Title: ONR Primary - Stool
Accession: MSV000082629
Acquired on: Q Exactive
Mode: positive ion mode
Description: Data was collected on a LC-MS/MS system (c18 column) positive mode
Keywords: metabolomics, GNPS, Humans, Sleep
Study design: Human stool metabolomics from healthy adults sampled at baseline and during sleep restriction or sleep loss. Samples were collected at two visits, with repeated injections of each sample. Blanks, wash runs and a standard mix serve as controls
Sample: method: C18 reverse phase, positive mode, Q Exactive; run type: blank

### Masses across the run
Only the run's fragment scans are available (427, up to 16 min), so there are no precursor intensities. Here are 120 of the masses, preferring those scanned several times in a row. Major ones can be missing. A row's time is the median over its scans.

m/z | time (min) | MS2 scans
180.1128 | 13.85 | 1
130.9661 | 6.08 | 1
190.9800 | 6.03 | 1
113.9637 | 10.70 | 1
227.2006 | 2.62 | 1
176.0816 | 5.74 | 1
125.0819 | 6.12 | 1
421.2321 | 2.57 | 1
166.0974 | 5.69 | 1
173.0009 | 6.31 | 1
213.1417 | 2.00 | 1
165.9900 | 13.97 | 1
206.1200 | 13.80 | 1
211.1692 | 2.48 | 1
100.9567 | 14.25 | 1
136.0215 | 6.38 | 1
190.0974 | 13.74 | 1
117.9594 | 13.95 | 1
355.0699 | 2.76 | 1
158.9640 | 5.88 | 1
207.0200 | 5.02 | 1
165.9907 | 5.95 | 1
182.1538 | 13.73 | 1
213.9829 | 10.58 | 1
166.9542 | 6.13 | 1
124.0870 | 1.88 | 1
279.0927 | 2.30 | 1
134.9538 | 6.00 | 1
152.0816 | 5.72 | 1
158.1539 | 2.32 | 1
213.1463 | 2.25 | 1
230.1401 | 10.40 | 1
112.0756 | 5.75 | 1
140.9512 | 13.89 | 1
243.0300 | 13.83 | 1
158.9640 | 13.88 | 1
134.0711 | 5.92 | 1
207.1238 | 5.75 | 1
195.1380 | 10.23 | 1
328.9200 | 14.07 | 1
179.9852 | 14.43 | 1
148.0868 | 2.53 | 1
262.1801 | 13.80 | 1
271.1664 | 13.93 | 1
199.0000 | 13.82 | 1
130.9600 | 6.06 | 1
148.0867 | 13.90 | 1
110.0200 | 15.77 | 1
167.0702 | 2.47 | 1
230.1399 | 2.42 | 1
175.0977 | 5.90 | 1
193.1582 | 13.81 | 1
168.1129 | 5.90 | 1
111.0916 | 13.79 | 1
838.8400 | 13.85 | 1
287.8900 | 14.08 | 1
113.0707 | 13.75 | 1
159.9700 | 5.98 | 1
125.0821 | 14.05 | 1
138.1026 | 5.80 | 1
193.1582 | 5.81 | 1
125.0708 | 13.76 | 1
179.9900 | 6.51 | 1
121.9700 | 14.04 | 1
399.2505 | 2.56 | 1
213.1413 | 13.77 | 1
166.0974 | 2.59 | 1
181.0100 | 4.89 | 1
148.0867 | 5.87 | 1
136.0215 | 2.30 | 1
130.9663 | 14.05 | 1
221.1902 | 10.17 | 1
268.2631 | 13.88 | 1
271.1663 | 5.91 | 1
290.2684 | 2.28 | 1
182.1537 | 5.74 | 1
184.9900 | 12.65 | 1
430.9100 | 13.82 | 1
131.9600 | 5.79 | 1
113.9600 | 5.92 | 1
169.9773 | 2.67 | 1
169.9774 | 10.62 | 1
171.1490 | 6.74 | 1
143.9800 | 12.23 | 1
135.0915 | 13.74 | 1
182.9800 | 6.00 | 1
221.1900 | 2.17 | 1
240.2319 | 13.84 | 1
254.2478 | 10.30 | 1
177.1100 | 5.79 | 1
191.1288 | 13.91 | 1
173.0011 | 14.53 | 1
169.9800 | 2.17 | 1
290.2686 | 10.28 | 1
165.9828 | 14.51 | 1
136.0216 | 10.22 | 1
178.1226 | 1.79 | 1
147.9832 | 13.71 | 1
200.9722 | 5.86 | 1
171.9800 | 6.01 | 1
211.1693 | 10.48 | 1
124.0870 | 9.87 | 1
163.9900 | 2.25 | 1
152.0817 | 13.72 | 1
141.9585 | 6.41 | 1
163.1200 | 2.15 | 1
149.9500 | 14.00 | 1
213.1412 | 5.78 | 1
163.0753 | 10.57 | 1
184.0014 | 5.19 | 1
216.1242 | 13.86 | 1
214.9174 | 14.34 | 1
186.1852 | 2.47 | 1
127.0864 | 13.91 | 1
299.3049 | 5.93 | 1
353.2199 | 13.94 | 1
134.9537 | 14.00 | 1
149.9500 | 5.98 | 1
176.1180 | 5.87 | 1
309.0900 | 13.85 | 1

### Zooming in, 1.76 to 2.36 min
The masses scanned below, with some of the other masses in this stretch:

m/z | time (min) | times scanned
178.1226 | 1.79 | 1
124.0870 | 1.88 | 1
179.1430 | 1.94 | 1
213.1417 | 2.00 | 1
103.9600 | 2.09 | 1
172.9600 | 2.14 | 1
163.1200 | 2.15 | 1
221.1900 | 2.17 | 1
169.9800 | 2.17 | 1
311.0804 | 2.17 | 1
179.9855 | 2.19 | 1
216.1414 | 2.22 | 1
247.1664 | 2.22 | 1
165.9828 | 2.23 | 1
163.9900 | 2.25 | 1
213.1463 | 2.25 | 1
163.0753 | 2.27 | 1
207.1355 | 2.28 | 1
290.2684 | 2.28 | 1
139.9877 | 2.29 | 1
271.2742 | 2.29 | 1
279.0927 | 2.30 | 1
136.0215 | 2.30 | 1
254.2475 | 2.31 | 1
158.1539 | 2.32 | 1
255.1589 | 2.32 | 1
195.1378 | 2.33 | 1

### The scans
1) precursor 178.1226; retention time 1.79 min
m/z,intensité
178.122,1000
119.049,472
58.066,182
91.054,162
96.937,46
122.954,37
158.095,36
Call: The ion is C11H16NO+.
Peaks: 178.122 = C11H16NO+ (precursor) | 119.049 = C8H7O+ (loss of C3H9N) | 91.054 = C7H7+ (loss of C4H9NO) | 58.066 = C3H8N+
Structure candidates for C11H16NO [M]+, most likely first: (3-formylphenyl)methyl-trimethylazanium, C[N+](C)(C)Cc1cccc(C=O)c1: 0.18 | (2-formylphenyl)methyl-trimethylazanium, C[N+](C)(C)Cc1ccccc1C=O: 0.18 | trimethyl(phenacyl)azanium, C[N+](C)(C)CC(=O)c1ccccc1: 0.16 | (4-formylphenyl)methyl-trimethylazanium, C[N+](C)(C)Cc1ccc(C=O)cc1: 0.04 | something else: 0.44

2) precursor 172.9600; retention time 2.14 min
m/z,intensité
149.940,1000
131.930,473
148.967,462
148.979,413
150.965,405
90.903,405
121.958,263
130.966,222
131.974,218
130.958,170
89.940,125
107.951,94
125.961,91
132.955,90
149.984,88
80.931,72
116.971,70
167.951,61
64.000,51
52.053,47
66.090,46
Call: Likely inorganic or metal-containing ion.

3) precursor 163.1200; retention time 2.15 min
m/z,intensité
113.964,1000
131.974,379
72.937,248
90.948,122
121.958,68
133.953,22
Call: Likely inorganic or metal-containing ion.

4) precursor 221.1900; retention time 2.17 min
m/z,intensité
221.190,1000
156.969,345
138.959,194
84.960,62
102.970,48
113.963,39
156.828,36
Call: Likely inorganic or metal-containing ion.

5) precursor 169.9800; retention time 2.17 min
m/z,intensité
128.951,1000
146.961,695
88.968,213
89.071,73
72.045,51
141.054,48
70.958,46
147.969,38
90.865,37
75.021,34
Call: Likely inorganic or metal-containing ion.

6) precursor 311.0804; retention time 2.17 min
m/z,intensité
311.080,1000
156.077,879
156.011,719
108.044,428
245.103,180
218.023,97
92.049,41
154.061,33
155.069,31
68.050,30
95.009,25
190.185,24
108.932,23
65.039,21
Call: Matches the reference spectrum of Sulfadimethoxine. Formula C12H14N4O4S, ion [M+H]+, structure COc1cc(NS(=O)(=O)c2ccc(N)cc2)nc(OC)n1. The isomer Sulfadoxine (COc1ncnc(NS(=O)(=O)c2ccc(N)cc2)c1OC) fits about as well.
Peaks: 311.080 = C12H15N4O4S+ (precursor) | 245.103 = C12H13N4O2+ (loss of H2O2S) | 218.023 = C6H8N3O4S+ (loss of C6H7N) | 156.077 = C6H10N3O2+ | 156.011 = C6H6NO2S+ | 108.044 = C6H6NO+

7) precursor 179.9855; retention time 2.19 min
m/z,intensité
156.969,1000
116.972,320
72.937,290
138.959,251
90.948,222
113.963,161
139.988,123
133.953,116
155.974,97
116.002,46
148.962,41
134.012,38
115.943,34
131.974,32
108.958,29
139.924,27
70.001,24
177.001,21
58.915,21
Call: Reads as iron adduct ion (FeC5H6N3O+).

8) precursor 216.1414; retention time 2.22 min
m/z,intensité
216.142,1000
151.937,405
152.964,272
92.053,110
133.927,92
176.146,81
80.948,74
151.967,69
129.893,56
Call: Ion formula probably C11H22NOS+. This scan alone may not settle the call.

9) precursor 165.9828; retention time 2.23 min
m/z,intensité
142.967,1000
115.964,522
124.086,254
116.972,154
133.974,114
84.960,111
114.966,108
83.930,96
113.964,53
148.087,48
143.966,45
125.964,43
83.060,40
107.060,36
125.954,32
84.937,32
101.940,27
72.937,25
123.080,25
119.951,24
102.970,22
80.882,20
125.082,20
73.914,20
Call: Likely inorganic or metal-containing ion.

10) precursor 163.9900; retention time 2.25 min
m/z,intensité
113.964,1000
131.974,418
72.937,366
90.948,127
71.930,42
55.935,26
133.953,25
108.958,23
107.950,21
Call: Likely inorganic or metal-containing ion.

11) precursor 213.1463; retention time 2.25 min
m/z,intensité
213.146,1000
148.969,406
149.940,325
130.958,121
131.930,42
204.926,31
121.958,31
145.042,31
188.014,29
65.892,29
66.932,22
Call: Likely inorganic or metal-containing ion.

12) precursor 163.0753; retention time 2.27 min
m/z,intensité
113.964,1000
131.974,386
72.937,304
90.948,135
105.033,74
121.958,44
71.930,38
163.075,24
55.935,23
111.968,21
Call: The ion is C10H11O2+. Some main peaks are unassigned, so the spectrum may be mixed.

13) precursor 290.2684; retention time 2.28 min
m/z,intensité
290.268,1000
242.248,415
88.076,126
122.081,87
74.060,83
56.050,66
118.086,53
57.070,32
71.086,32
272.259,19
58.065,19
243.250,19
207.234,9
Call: Tentatively N,N-bis(2-hydroxyethyl)dodecan-1-amine oxide, CCCCCCCCCCCC[N+]([O-])(CCO)CCO or a related isomer (C16H35NO3, [M+H]+).
Peaks: 290.268 = C16H36NO3+ (precursor) | 272.259 = C16H34NO2+ (loss of H2O) | 242.248 = C15H32NO+ (loss of CH4O2) | 122.081 = C4H12NO3+ | 118.086 = C5H12NO2+ | 88.076 = C4H10NO+ | 74.060 = C3H8NO+ | 71.086 = C5H11+ | 58.065 = C3H8N+ | 57.070 = C4H9+ | 56.050 = C3H6N+
Structure candidates for C16H35NO3 [M+H]+, most likely first: N,N-bis(2-hydroxyethyl)dodecan-1-amine oxide, CCCCCCCCCCCC[N+]([O-])(CCO)CCO: 0.31 | something else: 0.69

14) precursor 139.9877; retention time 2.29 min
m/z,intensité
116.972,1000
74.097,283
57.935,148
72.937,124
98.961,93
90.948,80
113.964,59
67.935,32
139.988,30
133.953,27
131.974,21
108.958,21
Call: Likely inorganic or metal-containing ion.

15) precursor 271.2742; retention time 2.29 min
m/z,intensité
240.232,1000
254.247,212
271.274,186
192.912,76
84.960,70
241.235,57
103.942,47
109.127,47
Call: C16H35N2O+; most likely C16H34N2O as [M+H]+. No structure assigned.
Peaks: 271.274 = C16H35N2O+ (precursor) | 254.247 = C16H32NO+ (loss of NH3) | 240.232 = C15H30NO+ (loss of CH5N)

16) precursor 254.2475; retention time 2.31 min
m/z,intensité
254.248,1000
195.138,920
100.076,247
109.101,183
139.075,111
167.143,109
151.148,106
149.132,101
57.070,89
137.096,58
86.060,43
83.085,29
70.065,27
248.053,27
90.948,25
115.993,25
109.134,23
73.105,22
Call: Elutes with scan 15, and together they fit one molecule, C16H34N2O, as [M+H]+ there and [M+H-NH3]+ here. That would make the ion C16H32NO+.

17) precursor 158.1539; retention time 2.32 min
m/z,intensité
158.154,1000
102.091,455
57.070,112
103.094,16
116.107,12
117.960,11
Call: C9H20NO+; most likely C9H19NO as [M+H]+. No structure assigned.
Peaks: 158.154 = C9H20NO+ (precursor) | 102.091 = C5H12NO+ (loss of C4H8) | 57.070 = C4H9+

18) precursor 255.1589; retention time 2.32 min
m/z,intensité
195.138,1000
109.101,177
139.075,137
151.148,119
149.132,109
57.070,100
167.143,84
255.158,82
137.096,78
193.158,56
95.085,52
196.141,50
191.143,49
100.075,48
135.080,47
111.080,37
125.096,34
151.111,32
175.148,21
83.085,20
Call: C14H23O4+; most likely C14H22O4 as [M+H]+. No structure assigned.
Peaks: 255.158 = C14H23O4+ (precursor) | 195.138 = C12H19O2+ (loss of C2H4O2) | 193.158 = C13H21O+ (loss of CH2O3) | 191.143 = C13H19O+ (loss of CH2O2 + H2O) | 167.143 = C11H19O+ (loss of C3H4O3) | 151.148 = C11H19+ | 149.132 = C11H17+ | 139.075 = C8H11O2+ | 137.096 = C9H13O+ | 135.080 = C9H11O+ | 109.101 = C8H13+ | 95.085 = C7H11+ | 57.070 = C4H9+

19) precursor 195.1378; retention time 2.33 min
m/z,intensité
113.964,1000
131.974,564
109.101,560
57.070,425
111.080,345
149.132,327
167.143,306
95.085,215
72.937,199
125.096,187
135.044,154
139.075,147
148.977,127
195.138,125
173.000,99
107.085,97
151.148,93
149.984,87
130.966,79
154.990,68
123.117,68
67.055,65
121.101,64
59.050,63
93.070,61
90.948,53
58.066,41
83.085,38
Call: Ion formula probably C12H19O2+.
Peaks: 195.138 = C12H19O2+ (precursor) | 167.143 = C11H19O+ (loss of CO) | 151.148 = C11H19+ (loss of CO2) | 149.132 = C11H17+ (loss of CH2O2) | 139.075 = C8H11O2+ (loss of C4H8) | 125.096 = C8H13O+ (loss of C4H6O) | 123.117 = C9H15+ (loss of C3H4O2) | 121.101 = C9H13+ (loss of C3H6O2) | 111.080 = C7H11O+ (loss of C5H8O) | 109.101 = C8H13+ (loss of C4H6O2) | 107.085 = C8H11+ (loss of C4H8O2) | 95.085 = C7H11+ | 93.070 = C7H9+ | 67.055 = C5H7+ | 59.050 = C3H7O+ | 57.070 = C4H9+

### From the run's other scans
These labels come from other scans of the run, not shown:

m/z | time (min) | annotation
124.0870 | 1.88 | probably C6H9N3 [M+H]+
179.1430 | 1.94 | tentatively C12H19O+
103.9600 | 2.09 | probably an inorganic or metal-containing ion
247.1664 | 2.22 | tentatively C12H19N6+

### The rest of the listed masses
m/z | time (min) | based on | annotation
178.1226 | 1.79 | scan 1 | C11H16NO+
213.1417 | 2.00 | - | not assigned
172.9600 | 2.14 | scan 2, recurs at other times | probably an inorganic or metal-containing ion (perhaps background, or a peak's tail)
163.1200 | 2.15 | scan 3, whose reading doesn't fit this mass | not assigned
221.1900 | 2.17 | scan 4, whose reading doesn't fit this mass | not assigned
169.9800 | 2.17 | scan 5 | probably an inorganic or metal-containing ion
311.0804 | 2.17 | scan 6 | putatively Sulfadimethoxine or an isomer, C12H14N4O4S [M+H]+, often an added standard
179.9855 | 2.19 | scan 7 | probably an iron adduct ion
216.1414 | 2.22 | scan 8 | tentatively C11H22NOS+
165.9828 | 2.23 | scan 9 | probably an inorganic or metal-containing ion
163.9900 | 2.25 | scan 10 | probably an inorganic or metal-containing ion
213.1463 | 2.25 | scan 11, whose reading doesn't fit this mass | not assigned
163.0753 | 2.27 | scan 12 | probably C10H11O2+ (the spectrum may be mixed)
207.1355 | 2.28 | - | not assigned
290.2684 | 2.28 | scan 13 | tentatively N,N-bis(2-hydroxyethyl)dodecan-1-amine oxide or an isomer, C16H35NO3 [M+H]+, usually a lab contaminant
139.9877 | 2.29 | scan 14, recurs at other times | probably an inorganic or metal-containing ion (perhaps background, or a peak's tail)
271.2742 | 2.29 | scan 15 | probably C16H34N2O [M+H]+
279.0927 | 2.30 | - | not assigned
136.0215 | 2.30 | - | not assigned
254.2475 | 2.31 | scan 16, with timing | probably [M+H-NH3]+ of the molecule that gives 271.2742 (C16H34N2O)
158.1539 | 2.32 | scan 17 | probably C9H19NO [M+H]+
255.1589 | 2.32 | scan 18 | probably C14H22O4 [M+H]+
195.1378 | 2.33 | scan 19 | tentatively C12H19O2+

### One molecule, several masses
- At 2.29 min, 2 masses probably come from one molecule, C16H34N2O: 271.2742 [M+H]+ and 254.2475 [M+H-NH3]+.